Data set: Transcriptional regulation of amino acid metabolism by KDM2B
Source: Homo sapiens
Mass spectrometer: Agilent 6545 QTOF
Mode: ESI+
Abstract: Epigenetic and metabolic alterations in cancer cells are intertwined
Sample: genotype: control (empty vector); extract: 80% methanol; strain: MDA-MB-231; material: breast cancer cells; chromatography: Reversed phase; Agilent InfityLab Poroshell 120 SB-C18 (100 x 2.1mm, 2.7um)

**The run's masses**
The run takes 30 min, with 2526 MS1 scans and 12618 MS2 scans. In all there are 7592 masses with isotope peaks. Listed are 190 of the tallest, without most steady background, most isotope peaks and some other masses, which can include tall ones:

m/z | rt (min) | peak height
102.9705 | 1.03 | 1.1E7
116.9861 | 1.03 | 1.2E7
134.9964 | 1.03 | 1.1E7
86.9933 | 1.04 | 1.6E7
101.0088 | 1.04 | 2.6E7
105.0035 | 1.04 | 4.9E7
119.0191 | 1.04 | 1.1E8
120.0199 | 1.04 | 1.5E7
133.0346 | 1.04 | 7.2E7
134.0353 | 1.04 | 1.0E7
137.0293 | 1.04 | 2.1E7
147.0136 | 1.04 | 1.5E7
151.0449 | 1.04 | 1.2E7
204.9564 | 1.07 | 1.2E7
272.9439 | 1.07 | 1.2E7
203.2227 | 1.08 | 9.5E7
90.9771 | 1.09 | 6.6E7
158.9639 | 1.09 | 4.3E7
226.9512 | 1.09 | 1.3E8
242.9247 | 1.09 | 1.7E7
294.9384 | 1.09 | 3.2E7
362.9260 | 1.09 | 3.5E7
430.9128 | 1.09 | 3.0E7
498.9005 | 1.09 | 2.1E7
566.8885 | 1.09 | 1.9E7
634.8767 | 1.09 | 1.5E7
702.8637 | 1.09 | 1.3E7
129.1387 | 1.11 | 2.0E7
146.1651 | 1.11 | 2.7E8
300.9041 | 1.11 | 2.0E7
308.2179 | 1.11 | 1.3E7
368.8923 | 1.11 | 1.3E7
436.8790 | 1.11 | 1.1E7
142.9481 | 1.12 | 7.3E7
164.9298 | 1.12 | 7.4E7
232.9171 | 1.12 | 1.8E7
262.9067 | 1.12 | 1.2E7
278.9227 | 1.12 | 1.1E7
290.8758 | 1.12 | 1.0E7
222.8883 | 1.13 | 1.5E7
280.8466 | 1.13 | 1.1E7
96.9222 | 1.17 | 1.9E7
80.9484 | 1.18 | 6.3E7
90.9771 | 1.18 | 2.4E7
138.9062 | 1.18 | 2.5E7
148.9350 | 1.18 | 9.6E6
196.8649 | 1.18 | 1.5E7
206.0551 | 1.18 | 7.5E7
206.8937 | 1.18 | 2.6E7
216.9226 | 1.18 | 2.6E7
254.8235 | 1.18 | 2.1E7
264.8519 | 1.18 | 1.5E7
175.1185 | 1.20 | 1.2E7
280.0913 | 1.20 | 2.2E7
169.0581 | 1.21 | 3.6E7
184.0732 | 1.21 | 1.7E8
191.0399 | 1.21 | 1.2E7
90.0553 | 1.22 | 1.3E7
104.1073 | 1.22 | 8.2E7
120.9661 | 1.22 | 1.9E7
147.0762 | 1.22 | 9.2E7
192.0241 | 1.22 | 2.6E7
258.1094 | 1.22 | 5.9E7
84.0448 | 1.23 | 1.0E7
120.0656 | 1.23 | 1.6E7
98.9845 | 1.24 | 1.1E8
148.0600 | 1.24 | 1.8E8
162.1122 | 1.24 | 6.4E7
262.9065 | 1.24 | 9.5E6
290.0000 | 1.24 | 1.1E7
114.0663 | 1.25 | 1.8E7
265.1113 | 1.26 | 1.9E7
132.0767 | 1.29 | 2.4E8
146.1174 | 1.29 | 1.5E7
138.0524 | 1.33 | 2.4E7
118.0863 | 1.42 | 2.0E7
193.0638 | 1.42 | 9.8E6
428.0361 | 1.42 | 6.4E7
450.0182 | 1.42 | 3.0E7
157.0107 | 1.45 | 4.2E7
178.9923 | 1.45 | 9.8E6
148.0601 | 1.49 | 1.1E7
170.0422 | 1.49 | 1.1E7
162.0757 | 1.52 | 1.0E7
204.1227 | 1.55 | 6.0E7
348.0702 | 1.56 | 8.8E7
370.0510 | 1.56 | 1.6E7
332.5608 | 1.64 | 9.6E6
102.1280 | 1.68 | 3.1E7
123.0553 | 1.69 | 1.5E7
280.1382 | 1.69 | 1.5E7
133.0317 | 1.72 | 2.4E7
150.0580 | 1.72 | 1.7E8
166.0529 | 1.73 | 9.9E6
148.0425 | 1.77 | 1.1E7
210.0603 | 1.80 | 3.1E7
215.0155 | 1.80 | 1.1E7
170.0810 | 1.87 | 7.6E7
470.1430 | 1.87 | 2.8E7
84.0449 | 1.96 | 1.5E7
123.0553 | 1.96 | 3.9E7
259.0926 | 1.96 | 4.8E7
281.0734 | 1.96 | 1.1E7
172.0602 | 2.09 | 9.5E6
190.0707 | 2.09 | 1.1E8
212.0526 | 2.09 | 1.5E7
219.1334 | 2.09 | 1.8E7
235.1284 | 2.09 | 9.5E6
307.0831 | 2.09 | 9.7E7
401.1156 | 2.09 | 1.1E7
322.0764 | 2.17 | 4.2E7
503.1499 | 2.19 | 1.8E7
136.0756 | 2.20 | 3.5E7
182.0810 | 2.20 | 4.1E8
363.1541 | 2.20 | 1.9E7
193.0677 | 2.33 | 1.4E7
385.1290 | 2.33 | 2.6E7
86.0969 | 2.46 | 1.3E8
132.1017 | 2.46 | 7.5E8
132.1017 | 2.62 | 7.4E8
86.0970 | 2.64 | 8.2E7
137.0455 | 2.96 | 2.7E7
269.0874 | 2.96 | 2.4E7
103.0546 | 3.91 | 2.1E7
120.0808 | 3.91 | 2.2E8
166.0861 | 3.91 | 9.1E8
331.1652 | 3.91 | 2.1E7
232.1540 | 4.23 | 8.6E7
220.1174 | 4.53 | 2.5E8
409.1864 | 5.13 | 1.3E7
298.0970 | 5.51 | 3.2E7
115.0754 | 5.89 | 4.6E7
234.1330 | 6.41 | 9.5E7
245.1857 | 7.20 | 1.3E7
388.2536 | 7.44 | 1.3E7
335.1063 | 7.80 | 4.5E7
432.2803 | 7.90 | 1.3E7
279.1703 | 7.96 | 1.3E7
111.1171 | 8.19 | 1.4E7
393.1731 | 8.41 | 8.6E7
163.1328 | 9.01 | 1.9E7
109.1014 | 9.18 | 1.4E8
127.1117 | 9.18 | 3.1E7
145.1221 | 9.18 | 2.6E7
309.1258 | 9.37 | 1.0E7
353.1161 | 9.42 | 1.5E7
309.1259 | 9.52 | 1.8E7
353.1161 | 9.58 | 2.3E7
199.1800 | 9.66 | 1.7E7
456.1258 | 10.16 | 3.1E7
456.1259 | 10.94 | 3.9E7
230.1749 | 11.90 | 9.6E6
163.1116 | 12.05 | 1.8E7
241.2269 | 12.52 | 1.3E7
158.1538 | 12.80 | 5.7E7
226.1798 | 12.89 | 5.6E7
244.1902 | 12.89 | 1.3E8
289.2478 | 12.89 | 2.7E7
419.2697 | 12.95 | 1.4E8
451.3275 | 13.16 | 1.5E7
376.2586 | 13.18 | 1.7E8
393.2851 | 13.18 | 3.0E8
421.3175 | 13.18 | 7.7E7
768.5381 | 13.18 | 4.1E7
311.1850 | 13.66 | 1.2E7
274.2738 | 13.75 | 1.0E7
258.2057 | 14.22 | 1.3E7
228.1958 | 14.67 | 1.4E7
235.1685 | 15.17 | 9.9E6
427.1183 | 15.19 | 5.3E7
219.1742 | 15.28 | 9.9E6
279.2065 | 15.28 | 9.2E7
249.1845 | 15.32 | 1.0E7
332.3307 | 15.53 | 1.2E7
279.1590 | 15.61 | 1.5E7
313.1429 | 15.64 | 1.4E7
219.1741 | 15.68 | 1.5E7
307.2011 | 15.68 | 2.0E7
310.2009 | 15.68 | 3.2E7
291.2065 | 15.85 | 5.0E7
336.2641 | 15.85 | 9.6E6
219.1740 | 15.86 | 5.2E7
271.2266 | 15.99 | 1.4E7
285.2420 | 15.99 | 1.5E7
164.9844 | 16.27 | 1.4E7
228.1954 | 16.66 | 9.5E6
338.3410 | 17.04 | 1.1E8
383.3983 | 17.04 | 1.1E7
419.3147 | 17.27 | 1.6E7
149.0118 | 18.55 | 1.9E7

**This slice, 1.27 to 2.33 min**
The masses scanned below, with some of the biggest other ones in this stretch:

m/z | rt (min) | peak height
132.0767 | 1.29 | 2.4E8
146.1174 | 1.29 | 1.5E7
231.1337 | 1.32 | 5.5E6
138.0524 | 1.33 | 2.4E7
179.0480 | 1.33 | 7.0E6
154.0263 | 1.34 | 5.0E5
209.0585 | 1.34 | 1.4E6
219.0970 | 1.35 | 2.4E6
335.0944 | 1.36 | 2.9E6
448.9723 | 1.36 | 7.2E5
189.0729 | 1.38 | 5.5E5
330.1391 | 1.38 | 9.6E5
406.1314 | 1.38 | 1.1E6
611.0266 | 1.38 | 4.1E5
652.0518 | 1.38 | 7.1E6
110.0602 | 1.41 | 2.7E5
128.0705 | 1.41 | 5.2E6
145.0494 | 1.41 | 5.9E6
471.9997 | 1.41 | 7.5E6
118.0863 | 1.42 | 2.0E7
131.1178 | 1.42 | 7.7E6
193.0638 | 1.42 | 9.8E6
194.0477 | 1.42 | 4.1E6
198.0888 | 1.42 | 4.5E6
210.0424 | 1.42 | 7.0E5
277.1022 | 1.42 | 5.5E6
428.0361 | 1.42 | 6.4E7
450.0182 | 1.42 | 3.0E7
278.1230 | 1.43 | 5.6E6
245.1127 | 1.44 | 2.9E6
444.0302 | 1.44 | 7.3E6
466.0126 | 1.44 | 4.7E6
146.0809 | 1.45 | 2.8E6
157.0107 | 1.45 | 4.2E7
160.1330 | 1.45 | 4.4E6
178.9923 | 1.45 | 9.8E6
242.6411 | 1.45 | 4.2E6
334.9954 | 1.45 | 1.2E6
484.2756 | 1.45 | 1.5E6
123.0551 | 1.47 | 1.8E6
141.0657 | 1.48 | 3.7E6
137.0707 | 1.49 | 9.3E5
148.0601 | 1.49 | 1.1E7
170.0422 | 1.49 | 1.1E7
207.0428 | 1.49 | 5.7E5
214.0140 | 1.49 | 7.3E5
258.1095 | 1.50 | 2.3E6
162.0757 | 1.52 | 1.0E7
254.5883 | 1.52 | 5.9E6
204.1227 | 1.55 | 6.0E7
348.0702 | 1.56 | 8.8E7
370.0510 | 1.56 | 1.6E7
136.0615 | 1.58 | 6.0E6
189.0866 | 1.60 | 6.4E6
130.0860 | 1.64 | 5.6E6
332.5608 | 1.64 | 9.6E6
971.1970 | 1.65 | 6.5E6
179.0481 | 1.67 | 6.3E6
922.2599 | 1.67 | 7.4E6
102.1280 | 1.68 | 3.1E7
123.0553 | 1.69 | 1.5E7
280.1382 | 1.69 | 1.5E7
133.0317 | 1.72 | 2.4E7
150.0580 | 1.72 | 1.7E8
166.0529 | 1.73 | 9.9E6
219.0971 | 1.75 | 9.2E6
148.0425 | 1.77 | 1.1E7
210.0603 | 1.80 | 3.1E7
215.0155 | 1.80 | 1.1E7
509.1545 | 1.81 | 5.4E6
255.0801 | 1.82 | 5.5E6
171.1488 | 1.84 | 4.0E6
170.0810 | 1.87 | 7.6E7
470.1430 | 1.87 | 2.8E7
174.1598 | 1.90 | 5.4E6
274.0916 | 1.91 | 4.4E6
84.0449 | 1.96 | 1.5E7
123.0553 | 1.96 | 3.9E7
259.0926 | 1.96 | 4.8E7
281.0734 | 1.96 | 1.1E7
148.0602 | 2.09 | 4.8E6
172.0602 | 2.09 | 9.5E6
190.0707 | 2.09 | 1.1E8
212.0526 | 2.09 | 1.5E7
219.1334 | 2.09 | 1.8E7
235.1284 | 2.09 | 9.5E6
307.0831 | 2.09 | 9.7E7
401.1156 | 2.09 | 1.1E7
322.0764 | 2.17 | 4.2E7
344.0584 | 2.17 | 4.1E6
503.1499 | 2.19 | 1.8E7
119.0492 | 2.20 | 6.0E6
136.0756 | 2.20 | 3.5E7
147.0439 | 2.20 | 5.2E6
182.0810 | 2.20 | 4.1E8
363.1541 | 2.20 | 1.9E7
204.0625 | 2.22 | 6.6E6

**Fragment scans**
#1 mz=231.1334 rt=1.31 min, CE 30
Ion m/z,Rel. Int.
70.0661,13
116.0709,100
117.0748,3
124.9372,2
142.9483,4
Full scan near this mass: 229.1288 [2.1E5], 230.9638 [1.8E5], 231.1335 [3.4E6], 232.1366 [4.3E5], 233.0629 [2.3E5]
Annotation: Ion formula C10H19N2O4+; adduct and structure open. (p = 1.00). Class: Carboxylic acids and derivatives.
Peak formulas, by exact mass:
- 116.0709 C5H10NO2+
- 70.0661 C4H8N+

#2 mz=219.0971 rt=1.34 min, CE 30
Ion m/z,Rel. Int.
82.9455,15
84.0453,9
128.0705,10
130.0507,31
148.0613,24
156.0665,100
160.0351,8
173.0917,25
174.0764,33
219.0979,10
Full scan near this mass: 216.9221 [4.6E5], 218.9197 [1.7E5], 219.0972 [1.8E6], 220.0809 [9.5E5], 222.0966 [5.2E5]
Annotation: C8H15N2O5+; most likely C8H14N2O5 as [M+H]+. No structure assigned. (p = 0.99). Class: Carboxylic acids and derivatives.
Peak formulas, by exact mass:
- 219.0979 precursor
- 174.0764 C7H12NO4+
- 173.0917 C7H13N2O3+
- 156.0665 C7H10NO3+
- 148.0613 C5H10NO4+
- 130.0507 C5H8NO3+
- 128.0705 C6H10NO2+
- 84.0453 C4H6NO+

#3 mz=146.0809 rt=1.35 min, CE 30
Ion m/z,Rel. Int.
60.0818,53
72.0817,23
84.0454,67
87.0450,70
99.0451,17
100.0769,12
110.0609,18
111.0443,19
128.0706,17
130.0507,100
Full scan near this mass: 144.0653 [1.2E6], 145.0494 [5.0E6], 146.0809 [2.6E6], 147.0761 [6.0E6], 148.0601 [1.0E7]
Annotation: Ion formula C6H12NO3+; adduct and structure open. (p = 0.98).
Peak formulas, by exact mass:
- 130.0507 C5H8NO3+
- 128.0706 C6H10NO2+
- 111.0443 C6H7O2+
- 110.0609 C6H8NO+
- 100.0769 C5H10NO+
- 99.0451 C5H7O2+
- 87.0450 C4H7O2+
- 84.0454 C4H6NO+
- 72.0817 C4H10N+
- 60.0818 C3H10N+

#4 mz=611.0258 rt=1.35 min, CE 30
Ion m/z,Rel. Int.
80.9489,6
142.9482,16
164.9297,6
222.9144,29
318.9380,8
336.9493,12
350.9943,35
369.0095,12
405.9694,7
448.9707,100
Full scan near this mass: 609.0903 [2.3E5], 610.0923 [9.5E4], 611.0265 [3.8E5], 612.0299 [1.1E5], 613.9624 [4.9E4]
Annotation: Likely inorganic or metal-containing ion. (p = 0.80)

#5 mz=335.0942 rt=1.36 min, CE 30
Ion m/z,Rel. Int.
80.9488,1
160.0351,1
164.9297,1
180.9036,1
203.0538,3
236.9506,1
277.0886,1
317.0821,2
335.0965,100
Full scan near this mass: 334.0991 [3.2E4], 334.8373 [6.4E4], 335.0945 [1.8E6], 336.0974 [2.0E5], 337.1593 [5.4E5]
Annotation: C11H20NaO10+; most likely C11H20O10 as [M+Na]+. No structure assigned.

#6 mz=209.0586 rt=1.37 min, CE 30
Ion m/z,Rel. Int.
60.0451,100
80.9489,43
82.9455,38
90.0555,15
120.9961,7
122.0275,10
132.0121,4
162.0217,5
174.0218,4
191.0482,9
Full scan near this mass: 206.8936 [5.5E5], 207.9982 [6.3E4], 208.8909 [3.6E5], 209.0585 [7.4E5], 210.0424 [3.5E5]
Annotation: [M+H]+ of C6H12N2O4S; a weak lead is Ser-Cys, NC(CO)C(=O)NC(CS)C(=O)O or something close to it. (p = 0.64). Class: Carboxylic acids and derivatives.
Peak formulas, by exact mass:
- 191.0482 C6H11N2O3S+
- 174.0218 C6H8NO3S+
- 162.0217 C5H8NO3S+
- 122.0275 C3H8NO2S+
- 120.9961 C3H5O3S+
- 90.0555 C3H8NO2+
- 60.0451 C2H6NO+

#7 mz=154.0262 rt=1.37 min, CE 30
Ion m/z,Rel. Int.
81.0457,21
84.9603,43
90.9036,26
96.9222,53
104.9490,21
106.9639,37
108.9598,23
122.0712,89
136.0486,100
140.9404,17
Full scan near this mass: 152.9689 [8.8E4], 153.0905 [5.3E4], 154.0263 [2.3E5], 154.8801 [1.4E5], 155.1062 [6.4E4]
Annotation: Ion formula C5H9KNO2+; adduct and structure open. This ion alone may not settle the call. Some main peaks are unassigned, so the spectrum may be mixed.

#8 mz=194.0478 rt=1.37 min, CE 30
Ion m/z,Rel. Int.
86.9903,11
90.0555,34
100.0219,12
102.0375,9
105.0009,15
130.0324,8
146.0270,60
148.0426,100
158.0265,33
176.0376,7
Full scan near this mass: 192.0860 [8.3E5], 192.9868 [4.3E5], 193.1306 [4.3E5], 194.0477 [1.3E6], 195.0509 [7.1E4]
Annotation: C6H12NO4S+; most likely C6H11NO4S as [M+H]+. No structure assigned. (p = 0.95). Class: Carboxylic acids and derivatives.
Peak formulas, by exact mass:
- 176.0376 C6H10NO3S+
- 148.0426 C5H10NO2S+
- 146.0270 C5H8NO2S+
- 130.0324 C5H8NOS+
- 105.0009 C3H5O2S+
- 102.0375 C4H8NS+
- 100.0219 C4H6NS+
- 90.0555 C3H8NO2+
- 86.9903 C3H3OS+
Possible structures for C6H11NO4S [M+H]+ (probability):
- 2-(1,2-dihydroxyethyl)-1,3-thiazolidine-4-carboxylic acid, O=C(O)C1CSC(C(O)CO)N1: 0.11
- something else: 0.89

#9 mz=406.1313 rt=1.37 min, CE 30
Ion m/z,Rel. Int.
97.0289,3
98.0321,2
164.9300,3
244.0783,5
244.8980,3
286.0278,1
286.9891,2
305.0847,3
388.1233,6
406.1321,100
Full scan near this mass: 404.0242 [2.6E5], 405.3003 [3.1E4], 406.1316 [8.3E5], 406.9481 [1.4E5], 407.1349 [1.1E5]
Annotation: [M+Na]+ of C14H25NO11; probably Gal.beta.1-4GlcNAc, CC(=O)NC1C(O)OC(CO)C(OC2OC(CO)C(O)C(O)C2O)C1O or a near isomer.

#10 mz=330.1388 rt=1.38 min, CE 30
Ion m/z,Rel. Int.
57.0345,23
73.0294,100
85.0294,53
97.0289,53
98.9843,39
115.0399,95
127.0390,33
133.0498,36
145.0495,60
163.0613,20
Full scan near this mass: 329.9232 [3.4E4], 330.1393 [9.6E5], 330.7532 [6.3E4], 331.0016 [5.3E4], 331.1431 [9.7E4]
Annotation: Comes out with scan 5, and the two masses fit one molecule, C11H20O10, as [M+Na]+ there and [M+NH4]+ here. So this ion is probably C11H24NO10+.
Peak formulas, by exact mass:
- 163.0613 C6H11O5+
- 145.0495 C6H9O4+
- 133.0498 C5H9O4+
- 127.0390 C6H7O3+
- 115.0399 C5H7O3+
- 97.0289 C5H5O2+
- 85.0294 C4H5O2+
- 73.0294 C3H5O2+
- 57.0345 C3H5O+
Possible structures for C11H20O10 [M+NH4]+ (probability):
- Vicianose, OC1COC(OCC2OC(O)C(O)C(O)C2O)C(O)C1O: 0.34
- Glcp-(1<->1)-Xylp, OCC1OC(OC2OCC(O)C(O)C2O)C(O)C(O)C1O: 0.04
- something else: 0.62

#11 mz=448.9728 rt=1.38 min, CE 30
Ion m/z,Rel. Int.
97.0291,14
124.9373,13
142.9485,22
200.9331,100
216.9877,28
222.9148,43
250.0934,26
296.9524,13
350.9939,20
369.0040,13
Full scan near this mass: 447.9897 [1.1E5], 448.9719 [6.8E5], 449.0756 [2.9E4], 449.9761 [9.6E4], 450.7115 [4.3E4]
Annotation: Likely inorganic or metal-containing ion. This scan alone may not settle the call. (p = 0.78)

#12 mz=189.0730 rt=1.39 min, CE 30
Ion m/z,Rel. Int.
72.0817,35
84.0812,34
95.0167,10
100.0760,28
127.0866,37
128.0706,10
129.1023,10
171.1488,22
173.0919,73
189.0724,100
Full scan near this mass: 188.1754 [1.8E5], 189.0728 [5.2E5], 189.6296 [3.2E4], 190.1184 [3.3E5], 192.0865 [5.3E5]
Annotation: No confident match or formula.

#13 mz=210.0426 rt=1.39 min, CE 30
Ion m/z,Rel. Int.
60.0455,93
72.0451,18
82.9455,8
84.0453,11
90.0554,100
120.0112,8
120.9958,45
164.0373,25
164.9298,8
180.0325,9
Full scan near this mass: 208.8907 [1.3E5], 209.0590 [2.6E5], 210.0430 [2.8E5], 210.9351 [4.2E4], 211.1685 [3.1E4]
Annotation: C6H12NO5S+; most likely C6H11NO5S as [M+H]+. No structure assigned. (p = 0.83). Class: Carboxylic acids and derivatives.
Peak formulas, by exact mass:
- 180.0325 C5H10NO4S+
- 164.0373 C5H10NO3S+
- 120.9958 C3H5O3S+
- 120.0112 C3H6NO2S+
- 90.0554 C3H8NO2+
- 84.0453 C4H6NO+
- 72.0451 C3H6NO+
- 60.0455 C2H6NO+
Possible structures for C6H11NO5S [M+H]+ (probability):
- CC(NC(=O)CCS(=O)O)C(=O)O (in silico): 0.10
- something else: 0.90

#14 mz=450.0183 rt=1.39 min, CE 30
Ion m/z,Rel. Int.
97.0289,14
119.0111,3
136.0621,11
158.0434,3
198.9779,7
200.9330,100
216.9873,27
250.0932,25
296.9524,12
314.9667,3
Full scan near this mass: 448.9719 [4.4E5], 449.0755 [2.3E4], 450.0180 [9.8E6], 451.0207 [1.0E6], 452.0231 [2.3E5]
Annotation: [M+Na]+ of Adenosine 5'-diphosphate (C10H15N5O10P2); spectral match. Nc1ncnc2c1ncn2C1OC(COP(=O)(O)OP(=O)(O)O)C(O)C1O A positional isomer or stereoisomer could give the same spectrum.
Peak formulas, by exact mass:
- 136.0621 C5H6N5+ protonated adenine
- 119.0111 C5H4NaO2+
- 97.0289 C5H5O2+

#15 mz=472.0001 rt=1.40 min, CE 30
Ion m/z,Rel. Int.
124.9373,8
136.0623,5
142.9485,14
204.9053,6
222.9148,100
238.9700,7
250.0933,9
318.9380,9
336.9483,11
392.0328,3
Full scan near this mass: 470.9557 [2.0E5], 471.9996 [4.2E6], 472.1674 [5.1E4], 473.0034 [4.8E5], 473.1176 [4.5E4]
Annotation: Appears at about the same time as scan 14, and together they fit one molecule, C10H15N5O10P2, as [M+Na]+ there and [M+2Na-H]+ here. Without that clue: Likely inorganic or metal-containing ion. (p = 0.80)

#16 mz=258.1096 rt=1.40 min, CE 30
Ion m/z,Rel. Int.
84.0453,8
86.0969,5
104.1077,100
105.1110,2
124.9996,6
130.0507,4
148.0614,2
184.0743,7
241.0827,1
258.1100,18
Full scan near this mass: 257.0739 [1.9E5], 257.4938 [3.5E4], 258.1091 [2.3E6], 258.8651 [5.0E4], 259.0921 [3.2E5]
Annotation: Glycero-3-phosphocholine, C8H20NO6P, [M+H]+, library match (level 2). SMILES C[N+](C)(C)CCOP(=O)([O-])OCC(O)CO.
Peak formulas, by exact mass:
- 258.1100 precursor
- 184.0743 C5H15NO4P+
- 124.9996 C2H6O4P+
- 104.1077 C5H14NO+
- 86.0969 C5H12N+

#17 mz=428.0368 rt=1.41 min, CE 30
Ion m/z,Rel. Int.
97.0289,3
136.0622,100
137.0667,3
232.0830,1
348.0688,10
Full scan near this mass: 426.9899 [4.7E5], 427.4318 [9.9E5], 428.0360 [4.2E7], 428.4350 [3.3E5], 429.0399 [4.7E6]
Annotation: Elutes with scan 14, and the two masses fit one molecule, C10H15N5O10P2, as [M+Na]+ there and [M+H]+ here. So this ion is probably C10H16N5O10P2+.
Peak formulas, by exact mass:
- 136.0622 C5H6N5+

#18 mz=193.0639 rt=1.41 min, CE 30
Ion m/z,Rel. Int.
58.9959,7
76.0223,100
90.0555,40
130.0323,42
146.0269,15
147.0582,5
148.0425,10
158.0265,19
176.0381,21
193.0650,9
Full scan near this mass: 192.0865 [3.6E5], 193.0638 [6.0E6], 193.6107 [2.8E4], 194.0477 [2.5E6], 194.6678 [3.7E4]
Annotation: [M+H]+ of C6H12N2O3S; a weak lead is Cysteinyl-Alanine, CC(NC(=O)C(N)CS)C(=O)O or something close to it. (p = 0.53). Class: Carboxylic acids and derivatives.
Peak formulas, by exact mass:
- 193.0650 precursor
- 176.0381 C6H10NO3S+
- 148.0425 C5H10NO2S+
- 147.0582 C5H11N2OS+
- 146.0269 C5H8NO2S+
- 130.0323 C5H8NOS+
- 90.0555 C3H8NO2+
- 76.0223 C2H6NS+
- 58.9959 C2H3S+

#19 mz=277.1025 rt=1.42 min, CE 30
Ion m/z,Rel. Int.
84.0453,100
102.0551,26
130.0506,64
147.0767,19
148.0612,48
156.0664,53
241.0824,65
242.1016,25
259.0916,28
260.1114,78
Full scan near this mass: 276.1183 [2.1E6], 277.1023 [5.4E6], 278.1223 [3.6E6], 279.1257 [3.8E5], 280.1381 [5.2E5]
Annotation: C10H17N2O7+; most likely C10H16N2O7 as [M+H]+. No structure assigned. (p = 0.99). Class: Carboxylic acids and derivatives.
Peak formulas, by exact mass:
- 241.0824 C10H13N2O5+
- 156.0664 C7H10NO3+
- 148.0612 C5H10NO4+
- 147.0767 C5H11N2O3+
- 130.0506 C5H8NO3+
- 102.0551 C4H8NO2+
- 84.0453 C4H6NO+
Possible structures for C10H16N2O7 [M+H]+ (probability):
- Glu-glu, NC(CCC(=O)O)C(=O)NC(CCC(=O)O)C(=O)O: 0.11
- .gamma.-Glutamyl-L-glutamic Acid, NC(CCC(=O)NC(CCC(=O)O)C(=O)O)C(=O)O: 0.03
- something else: 0.86

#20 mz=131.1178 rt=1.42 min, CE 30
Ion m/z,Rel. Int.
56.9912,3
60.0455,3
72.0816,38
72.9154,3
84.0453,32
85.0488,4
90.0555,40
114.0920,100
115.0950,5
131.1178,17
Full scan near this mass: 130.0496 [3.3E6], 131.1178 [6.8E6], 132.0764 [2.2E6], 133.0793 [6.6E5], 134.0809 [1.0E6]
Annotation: Best ion formula, uncertain: C6H15N2O+. The call may need more than this one scan. (p = 0.84).
Peak formulas, by exact mass:
- 131.1178 precursor
- 114.0920 C6H12NO+
- 72.0816 C4H10N+
Possible structures for C6H14N2O [M+H]+ (probability):
- N-acetylputrescine, CC(=O)NCCCCN: 0.44
- something else: 0.56

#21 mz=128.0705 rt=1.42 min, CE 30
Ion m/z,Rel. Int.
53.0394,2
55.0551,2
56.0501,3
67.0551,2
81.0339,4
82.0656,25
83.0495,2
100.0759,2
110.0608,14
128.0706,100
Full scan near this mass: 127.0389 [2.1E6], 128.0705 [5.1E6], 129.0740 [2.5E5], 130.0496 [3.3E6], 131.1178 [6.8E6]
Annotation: Appears at about the same time as scan 3, which has this ion among its fragments, so it may be a piece formed before the scan. Going by this scan only: Ion formula C6H10NO2+; adduct and structure open. (p = 1.00).
Peak formulas, by exact mass:
- 128.0706 precursor
- 110.0608 C6H8NO+
- 100.0759 C5H10NO+
- 83.0495 C5H7O+
- 82.0656 C5H8N+
- 81.0339 C5H5O+
- 67.0551 C5H7+
- 56.0501 C3H6N+
- 55.0551 C4H7+
- 53.0394 C4H5+

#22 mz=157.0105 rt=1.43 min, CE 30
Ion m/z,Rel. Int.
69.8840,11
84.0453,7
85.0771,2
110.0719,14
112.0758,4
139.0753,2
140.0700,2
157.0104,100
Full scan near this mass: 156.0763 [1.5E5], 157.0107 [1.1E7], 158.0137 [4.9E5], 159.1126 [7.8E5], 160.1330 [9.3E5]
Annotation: Unknown.

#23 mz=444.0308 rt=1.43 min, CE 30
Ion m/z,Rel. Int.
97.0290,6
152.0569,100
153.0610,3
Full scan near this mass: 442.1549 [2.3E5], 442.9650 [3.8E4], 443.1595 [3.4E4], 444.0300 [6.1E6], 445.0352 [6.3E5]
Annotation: [M+H]+ of C10H15N5O11P2; a weak lead is Guanosine diphosphate, Nc1nc(=O)c2ncn(C3OC(COP(=O)(O)OP(=O)(O)O)C(O)C3O)c2[nH]1 or something close to it. (p = 0.67). Class: Purine nucleotides.
Peak formulas, by exact mass:
- 152.0569 C5H6N5O+
- 97.0290 C5H5O2+
Possible structures for C10H15N5O11P2 [M+H]+ (probability):
- Guanosine diphosphate, Nc1nc(=O)c2ncn(C3OC(COP(=O)(O)OP(=O)(O)O)C(O)C3O)c2[nH]1: 0.40
- N=C1c2ncn(C3OC(COP(=O)(O)OP(=O)(O)O)C(O)C3O)c2NC2ON12: 0.04
- something else: 0.56

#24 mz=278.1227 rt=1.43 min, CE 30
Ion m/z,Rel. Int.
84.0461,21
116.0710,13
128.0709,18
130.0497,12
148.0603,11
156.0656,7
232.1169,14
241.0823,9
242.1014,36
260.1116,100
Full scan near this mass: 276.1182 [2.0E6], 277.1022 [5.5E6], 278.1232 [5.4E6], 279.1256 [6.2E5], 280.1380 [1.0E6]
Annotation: Best ion formula, uncertain: C11H20NO7+. The call may need more than this one scan.

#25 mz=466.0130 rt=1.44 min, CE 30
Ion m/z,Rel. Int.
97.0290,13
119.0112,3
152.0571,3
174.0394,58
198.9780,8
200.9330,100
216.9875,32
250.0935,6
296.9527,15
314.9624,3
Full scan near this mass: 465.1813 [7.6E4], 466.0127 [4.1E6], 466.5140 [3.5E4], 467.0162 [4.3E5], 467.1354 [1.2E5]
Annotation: Comes out with scan 23, and together they fit one molecule, C10H15N5O11P2, as [M+H]+ there and [M+Na]+ here. The ion is then C10H15N5NaO11P2+.
Peak formulas, by exact mass:
- 216.9875 C5H7NaO6P+
- 97.0290 C5H5O2+

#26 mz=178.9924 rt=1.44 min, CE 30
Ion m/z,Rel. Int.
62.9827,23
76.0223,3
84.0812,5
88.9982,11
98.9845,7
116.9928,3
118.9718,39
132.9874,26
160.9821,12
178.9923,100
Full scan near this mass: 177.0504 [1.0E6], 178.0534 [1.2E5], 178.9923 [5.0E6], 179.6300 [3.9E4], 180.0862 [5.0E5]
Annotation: Neutral losses: H2O to 160.9821, CH2O2 to 132.9874, C2H4O2 to 118.9718.

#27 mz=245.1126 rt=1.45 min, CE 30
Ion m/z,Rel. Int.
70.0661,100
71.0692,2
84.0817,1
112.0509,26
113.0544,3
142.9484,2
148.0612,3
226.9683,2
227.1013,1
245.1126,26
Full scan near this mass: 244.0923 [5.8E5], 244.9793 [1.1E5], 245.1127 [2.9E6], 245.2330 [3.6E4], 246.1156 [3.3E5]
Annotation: [M+H]+ of C10H16N2O5; probably Prolylglutamic acid, O=C(O)CCC(NC(=O)C1CCCN1)C(=O)O or a near isomer. (p = 0.72). Class: Carboxylic acids and derivatives.
Peak formulas, by exact mass:
- 245.1126 precursor
- 70.0661 C4H8N+

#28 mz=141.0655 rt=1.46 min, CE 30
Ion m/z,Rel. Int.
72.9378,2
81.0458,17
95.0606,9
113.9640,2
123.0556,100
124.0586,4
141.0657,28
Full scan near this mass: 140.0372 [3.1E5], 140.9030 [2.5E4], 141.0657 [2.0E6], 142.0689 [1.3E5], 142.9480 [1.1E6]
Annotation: [M+H]+ of C6H8N2O2; best candidate, uncertain: imidazole propionate, O=C(O)CCc1c[nH]cn1. (p = 0.53). Class: Azoles.
Peak formulas, by exact mass:
- 141.0657 precursor
- 123.0556 C6H7N2O+
- 95.0606 C5H7N2+
- 81.0458 C4H5N2+
Possible structures for C6H8N2O2 [M+H]+ (probability):
- imidazole propionate, O=C(O)CCc1c[nH]cn1: 0.53
- 2-(1,2-dihydropyrazin-2-yl)acetic acid, O=C(O)CC1C=NC=CN1: 0.05
- something else: 0.42

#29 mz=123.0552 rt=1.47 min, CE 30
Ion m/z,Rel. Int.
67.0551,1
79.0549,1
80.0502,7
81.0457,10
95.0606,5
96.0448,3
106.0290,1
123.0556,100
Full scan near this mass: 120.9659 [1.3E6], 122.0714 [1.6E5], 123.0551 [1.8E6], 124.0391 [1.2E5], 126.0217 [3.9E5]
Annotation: Appears at about the same time as scan 28, and the two masses fit one molecule, C6H8N2O2, as [M+H]+ there and [M+H-H2O]+ here. The ion is then C6H7N2O+.
Peak formulas, by exact mass:
- 123.0556 precursor
- 106.0290 C6H4NO+
- 96.0448 C5H6NO+
- 95.0606 C5H7N2+
- 81.0457 C4H5N2+
- 80.0502 C5H6N+
- 67.0551 C5H7+

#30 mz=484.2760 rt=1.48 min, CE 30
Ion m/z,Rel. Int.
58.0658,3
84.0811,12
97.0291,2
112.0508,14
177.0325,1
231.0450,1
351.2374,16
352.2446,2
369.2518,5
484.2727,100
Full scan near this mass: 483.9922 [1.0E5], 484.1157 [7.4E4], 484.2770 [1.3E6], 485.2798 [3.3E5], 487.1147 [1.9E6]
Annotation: Formula candidates: C22H38N5O7+, score 0.08. Small ions: 112.0508 C4H6N3O+, 97.0291 C5H5O2+, 84.0811 C5H10N+, 58.0658 C3H8N+.

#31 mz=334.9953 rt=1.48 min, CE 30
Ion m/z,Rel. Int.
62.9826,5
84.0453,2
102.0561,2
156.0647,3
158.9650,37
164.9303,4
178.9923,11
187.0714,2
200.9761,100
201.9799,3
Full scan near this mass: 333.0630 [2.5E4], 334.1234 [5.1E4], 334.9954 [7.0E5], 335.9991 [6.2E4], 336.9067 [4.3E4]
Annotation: Likely inorganic or metal-containing ion. (p = 0.80)

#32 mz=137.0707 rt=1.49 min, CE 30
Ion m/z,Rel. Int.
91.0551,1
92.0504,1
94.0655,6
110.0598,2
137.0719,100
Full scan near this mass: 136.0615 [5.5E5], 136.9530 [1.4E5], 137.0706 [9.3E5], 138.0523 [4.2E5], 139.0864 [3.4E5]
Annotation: Ion formula C7H9N2O+; adduct and structure open. (p = 1.00).
Peak formulas, by exact mass:
- 137.0719 precursor
- 110.0598 C6H8NO+
- 94.0655 C6H8N+
- 92.0504 C6H6N+

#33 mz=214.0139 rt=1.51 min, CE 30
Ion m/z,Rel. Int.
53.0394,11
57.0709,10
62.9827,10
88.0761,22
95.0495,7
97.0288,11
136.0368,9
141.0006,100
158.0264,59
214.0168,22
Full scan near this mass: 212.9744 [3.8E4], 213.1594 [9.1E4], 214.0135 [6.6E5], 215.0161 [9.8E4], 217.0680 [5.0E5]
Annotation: C6H9NNaO4S+; most likely C6H9NO4S as [M+Na]+. No structure assigned. (p = 0.89). Class: Carboxylic acids and derivatives. This ion alone may not settle the call.
Peak formulas, by exact mass:
- 214.0168 precursor
- 141.0006 C6H5O2S+
- 136.0368 C5H7NNaO2+
- 97.0288 C5H5O2+
- 95.0495 C6H7O+
- 57.0709 C4H9+
- 53.0394 C4H5+

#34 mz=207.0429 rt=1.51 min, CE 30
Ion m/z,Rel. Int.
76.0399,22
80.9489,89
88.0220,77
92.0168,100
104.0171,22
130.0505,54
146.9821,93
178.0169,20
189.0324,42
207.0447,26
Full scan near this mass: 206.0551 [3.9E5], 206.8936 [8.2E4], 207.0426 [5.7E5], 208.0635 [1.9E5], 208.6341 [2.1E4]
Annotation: C6H11N2O4S+; most likely C6H10N2O4S as [M+H]+. No structure assigned. (p = 0.75). Class: Carboxylic acids and derivatives.
Peak formulas, by exact mass:
- 207.0447 precursor
- 178.0169 C5H8NO4S+
- 130.0505 C5H8NO3+
- 104.0171 C3H6NOS+
- 92.0168 C2H6NOS+
- 88.0220 C3H6NS+
- 76.0399 C2H6NO2+
Possible structures for C6H10N2O4S [M+H]+ (probability):
- O=C(O)CNC(=O)C1CS(=O)CN1 (in silico): 0.13
- something else: 0.87

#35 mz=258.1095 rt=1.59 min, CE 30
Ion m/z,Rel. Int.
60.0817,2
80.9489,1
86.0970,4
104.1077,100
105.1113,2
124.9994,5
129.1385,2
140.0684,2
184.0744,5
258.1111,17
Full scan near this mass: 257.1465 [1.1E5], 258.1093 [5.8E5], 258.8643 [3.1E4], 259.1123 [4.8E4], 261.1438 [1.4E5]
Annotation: Putatively Glycero-3-phosphocholine (C8H21NO6P, [M]+): C[N+](C)(C)CCOP(=O)(O)OCC(O)CO.
Peak formulas, by exact mass:
- 258.1111 precursor
- 184.0744 C5H15NO4P+
- 124.9994 C2H6O4P+
- 104.1077 C5H14NO+
- 86.0970 C5H12N+
- 60.0817 C3H10N+

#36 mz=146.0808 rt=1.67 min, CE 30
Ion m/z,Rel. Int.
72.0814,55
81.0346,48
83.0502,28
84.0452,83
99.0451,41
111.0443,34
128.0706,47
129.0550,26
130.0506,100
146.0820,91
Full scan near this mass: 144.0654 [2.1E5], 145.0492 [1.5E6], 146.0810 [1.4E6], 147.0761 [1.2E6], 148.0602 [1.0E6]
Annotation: Ion formula C6H12NO3+; adduct and structure open. (p = 0.95).
Peak formulas, by exact mass:
- 146.0820 precursor
- 130.0506 C5H8NO3+
- 129.0550 C6H9O3+
- 128.0706 C6H10NO2+
- 111.0443 C6H7O2+
- 99.0451 C5H7O2+
- 84.0452 C4H6NO+
- 83.0502 C5H7O+
- 81.0346 C5H5O+
- 72.0814 C4H10N+

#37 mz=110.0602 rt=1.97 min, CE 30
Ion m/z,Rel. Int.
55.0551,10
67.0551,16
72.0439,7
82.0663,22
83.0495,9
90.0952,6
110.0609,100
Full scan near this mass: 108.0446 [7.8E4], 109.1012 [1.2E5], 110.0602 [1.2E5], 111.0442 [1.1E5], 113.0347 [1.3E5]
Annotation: Ion formula C6H8NO+; adduct and structure open. (p = 0.97).
Peak formulas, by exact mass:
- 110.0609 precursor
- 83.0495 C5H7O+
- 82.0663 C5H8N+
- 72.0439 C3H6NO+
- 67.0551 C5H7+
- 55.0551 C4H7+

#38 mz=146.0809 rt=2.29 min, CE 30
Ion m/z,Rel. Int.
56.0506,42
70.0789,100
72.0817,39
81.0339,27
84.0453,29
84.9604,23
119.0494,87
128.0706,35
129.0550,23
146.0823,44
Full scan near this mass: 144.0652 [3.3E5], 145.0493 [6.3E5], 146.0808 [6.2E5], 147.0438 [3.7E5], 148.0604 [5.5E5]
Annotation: Best ion formula, uncertain: C6H12NO3+. (p = 0.86).
Peak formulas, by exact mass:
- 146.0823 precursor
- 129.0550 C6H9O3+
- 128.0706 C6H10NO2+
- 84.0453 C4H6NO+
- 81.0339 C5H5O+
- 72.0817 C4H10N+
- 56.0506 C3H6N+
Possible structures for C6H11NO3 [M+H]+ (probability):
- 6-amino-2-oxohexanoic acid, NCCCCC(=O)C(=O)O: 0.07
- 3,4-dihydroxy-3,5-dimethylpyrrolidin-2-one, CC1NC(=O)C(C)(O)C1O: 0.07
- 2-hydroxy-3,5,5-trimethyl-1,3-oxazolidin-4-one, CN1C(=O)C(C)(C)OC1O: 0.03
- something else: 0.83

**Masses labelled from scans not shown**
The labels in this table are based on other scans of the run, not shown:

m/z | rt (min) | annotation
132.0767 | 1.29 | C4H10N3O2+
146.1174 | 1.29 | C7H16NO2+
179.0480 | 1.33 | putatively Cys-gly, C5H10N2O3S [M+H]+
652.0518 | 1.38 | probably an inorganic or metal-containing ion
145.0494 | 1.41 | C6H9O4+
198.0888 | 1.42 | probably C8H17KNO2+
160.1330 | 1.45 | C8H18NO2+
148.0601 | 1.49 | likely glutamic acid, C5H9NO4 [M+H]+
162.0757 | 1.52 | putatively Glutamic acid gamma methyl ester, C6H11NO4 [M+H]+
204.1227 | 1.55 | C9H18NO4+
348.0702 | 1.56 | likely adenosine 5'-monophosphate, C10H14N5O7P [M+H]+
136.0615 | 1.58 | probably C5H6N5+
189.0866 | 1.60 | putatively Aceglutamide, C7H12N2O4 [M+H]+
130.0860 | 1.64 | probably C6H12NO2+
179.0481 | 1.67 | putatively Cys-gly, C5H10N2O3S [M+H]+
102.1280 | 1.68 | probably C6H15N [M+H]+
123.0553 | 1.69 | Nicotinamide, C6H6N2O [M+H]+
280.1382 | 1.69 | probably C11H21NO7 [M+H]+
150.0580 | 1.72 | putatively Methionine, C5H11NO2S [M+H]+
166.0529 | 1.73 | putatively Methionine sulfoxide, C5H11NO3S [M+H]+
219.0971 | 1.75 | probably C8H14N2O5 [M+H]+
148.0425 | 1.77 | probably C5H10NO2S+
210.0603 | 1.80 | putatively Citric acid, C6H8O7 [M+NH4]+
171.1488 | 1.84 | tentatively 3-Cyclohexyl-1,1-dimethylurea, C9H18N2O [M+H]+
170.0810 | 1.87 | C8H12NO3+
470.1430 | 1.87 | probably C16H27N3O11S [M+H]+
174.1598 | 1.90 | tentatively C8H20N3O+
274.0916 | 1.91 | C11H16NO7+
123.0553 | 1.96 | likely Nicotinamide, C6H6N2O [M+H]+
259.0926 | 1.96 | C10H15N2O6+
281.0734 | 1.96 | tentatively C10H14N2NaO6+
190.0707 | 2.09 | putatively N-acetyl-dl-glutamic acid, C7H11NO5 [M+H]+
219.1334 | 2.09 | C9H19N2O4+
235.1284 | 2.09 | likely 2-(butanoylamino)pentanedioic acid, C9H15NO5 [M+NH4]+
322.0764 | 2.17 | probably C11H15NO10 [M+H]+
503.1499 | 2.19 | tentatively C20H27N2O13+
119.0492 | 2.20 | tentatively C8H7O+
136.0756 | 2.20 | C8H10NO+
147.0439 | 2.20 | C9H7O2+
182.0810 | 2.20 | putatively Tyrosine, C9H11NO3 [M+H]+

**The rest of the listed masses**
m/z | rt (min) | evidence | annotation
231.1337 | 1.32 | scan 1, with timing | probably [2M+H]+ of the molecule that gives 154.0263 (C5H9NO2)
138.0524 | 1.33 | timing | probably [M+Na]+ of the molecule that gives 154.0263 (C5H9NO2)
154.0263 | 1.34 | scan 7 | probably C5H9KNO2+ (the spectrum may be mixed), which with 138.0524 and 231.1337 fits [M+K]+ of C5H9NO2
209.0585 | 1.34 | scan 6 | tentatively Ser-Cys or an isomer, C6H12N2O4S [M+H]+
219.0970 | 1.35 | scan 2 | probably C8H14N2O5 [M+H]+
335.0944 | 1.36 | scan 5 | probably C11H20O10 [M+Na]+
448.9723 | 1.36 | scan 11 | probably an inorganic or metal-containing ion
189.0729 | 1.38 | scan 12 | unassigned
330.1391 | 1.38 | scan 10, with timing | probably [M+NH4]+ of the molecule that gives 335.0944 (C11H20O10)
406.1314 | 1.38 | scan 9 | likely Gal.beta.1-4GlcNAc or an isomer, C14H25NO11 [M+Na]+
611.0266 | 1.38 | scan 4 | probably an inorganic or metal-containing ion
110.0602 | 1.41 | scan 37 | C6H8NO+
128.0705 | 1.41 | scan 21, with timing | C6H10NO2+, probably an in-source fragment of the molecule that gives 278.1230 (tentatively C11H20NO7+)
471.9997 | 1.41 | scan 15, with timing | probably [M+2Na-H]+ of the molecule that gives 450.0182 (putatively Adenosine 5'-diphosphate)
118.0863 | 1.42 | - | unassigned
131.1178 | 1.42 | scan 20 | tentatively C6H15N2O+
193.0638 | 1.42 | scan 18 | tentatively Cysteinyl-Alanine or an isomer, C6H12N2O3S [M+H]+
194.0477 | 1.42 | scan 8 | probably C6H11NO4S [M+H]+
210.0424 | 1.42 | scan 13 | probably C6H11NO5S [M+H]+
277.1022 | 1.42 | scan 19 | probably C10H16N2O7 [M+H]+
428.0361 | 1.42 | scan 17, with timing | probably [M+H]+ of the molecule that gives 450.0182 (putatively Adenosine 5'-diphosphate)
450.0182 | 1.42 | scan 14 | putatively Adenosine 5'-diphosphate, C10H15N5O10P2 [M+Na]+
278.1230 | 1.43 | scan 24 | tentatively C11H20NO7+
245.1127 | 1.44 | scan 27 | likely Prolylglutamic acid or an isomer, C10H16N2O5 [M+H]+
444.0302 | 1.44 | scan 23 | tentatively Guanosine diphosphate or an isomer, C10H15N5O11P2 [M+H]+
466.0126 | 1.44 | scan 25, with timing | probably [M+Na]+ of the molecule that gives 444.0302 (tentatively Guanosine diphosphate or an isomer)
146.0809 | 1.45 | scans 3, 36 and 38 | C6H12NO3+
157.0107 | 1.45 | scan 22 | unassigned
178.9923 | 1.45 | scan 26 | unassigned
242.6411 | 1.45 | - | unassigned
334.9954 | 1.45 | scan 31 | probably an inorganic or metal-containing ion
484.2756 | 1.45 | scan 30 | unassigned
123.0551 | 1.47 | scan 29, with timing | probably [M+H-H2O]+ of the molecule that gives 141.0657 (tentatively imidazole propionate)
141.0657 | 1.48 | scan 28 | tentatively imidazole propionate, C6H8N2O2 [M+H]+
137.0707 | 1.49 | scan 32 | C7H9N2O+
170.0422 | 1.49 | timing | probably [M+Na]+ of the molecule that gives 148.0601 (likely glutamic acid)
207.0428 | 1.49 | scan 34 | probably C6H10N2O4S [M+H]+
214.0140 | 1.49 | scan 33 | probably C6H9NO4S [M+Na]+
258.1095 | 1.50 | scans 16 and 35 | putatively Glycero-3-phosphocholine, C8H20NO6P [M+H]+
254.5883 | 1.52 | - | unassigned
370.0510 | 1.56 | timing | probably [M+Na]+ of the molecule that gives 348.0702 (likely adenosine 5'-monophosphate)
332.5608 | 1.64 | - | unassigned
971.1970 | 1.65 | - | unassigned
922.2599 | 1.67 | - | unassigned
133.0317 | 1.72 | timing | probably [M+H-NH3]+ of the molecule that gives 150.0580 (putatively Methionine)
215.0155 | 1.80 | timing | probably [M+Na]+ of the molecule that gives 210.0603 (putatively Citric acid)
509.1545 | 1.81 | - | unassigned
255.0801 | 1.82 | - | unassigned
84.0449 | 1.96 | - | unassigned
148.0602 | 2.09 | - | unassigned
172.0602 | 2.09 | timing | probably [M+H-H2O]+ of the molecule that gives 190.0707 (putatively N-acetyl-dl-glutamic acid)
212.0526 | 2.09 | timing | probably [M+Na]+ of the molecule that gives 190.0707 (putatively N-acetyl-dl-glutamic acid)
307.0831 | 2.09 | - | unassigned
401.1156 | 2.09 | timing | probably [2M+Na]+ of the molecule that gives 190.0707 (putatively N-acetyl-dl-glutamic acid)
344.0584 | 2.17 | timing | probably [M+Na]+ of the molecule that gives 322.0764 (C11H15NO10)
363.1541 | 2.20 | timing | probably [2M+H]+ of the molecule that gives 182.0810 (putatively Tyrosine)
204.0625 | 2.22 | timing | probably [M+Na]+ of the molecule that gives 182.0810 (putatively Tyrosine)

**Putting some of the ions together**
- At 1.34 min, 3 masses probably come from one molecule, C5H9NO2: 154.0263 [M+K]+, 138.0524 [M+Na]+ and 231.1337 [2M+H]+.
- At 1.36 min, 2 masses probably come from one molecule, C11H20O10: 335.0944 [M+Na]+ and 330.1391 [M+NH4]+.
- At 1.42 min, 3 masses probably come from one molecule, putatively Adenosine 5'-diphosphate (C10H15N5O10P2): 450.0182 [M+Na]+, 428.0361 [M+H]+ and 471.9997 [M+2Na-H]+.
- At 1.44 min, 2 masses probably come from one molecule, tentatively Guanosine diphosphate or an isomer (C10H15N5O11P2): 444.0302 [M+H]+ and 466.0126 [M+Na]+.
- At 1.48 min, 2 masses probably come from one molecule, tentatively imidazole propionate (C6H8N2O2): 141.0657 [M+H]+ and 123.0551 [M+H-H2O]+.
- At 1.49 min, 2 masses probably come from one molecule, likely glutamic acid (C5H9NO4): 148.0601 [M+H]+ and 170.0422 [M+Na]+.
- At 1.56 min, 2 masses probably come from one molecule, likely adenosine 5'-monophosphate (C10H14N5O7P): 348.0702 [M+H]+ and 370.0510 [M+Na]+.
- At 1.72 min, 2 masses probably come from one molecule, putatively Methionine (C5H11NO2S): 150.0580 [M+H]+ and 133.0317 [M+H-NH3]+.
- At 1.80 min, 2 masses probably come from one molecule, putatively Citric acid (C6H8O7): 210.0603 [M+NH4]+ and 215.0155 [M+Na]+.
- At 2.09 min, 4 masses probably come from one molecule, putatively N-acetyl-dl-glutamic acid (C7H11NO5): 190.0707 [M+H]+, 212.0526 [M+Na]+, 172.0602 [M+H-H2O]+ and 401.1156 [2M+Na]+.
- At 2.17 min, 2 masses probably come from one molecule, C11H15NO10: 322.0764 [M+H]+ and 344.0584 [M+Na]+.
- At 2.20 min, 3 masses probably come from one molecule, putatively Tyrosine (C9H11NO3): 182.0810 [M+H]+, 204.0625 [M+Na]+ and 363.1541 [2M+H]+.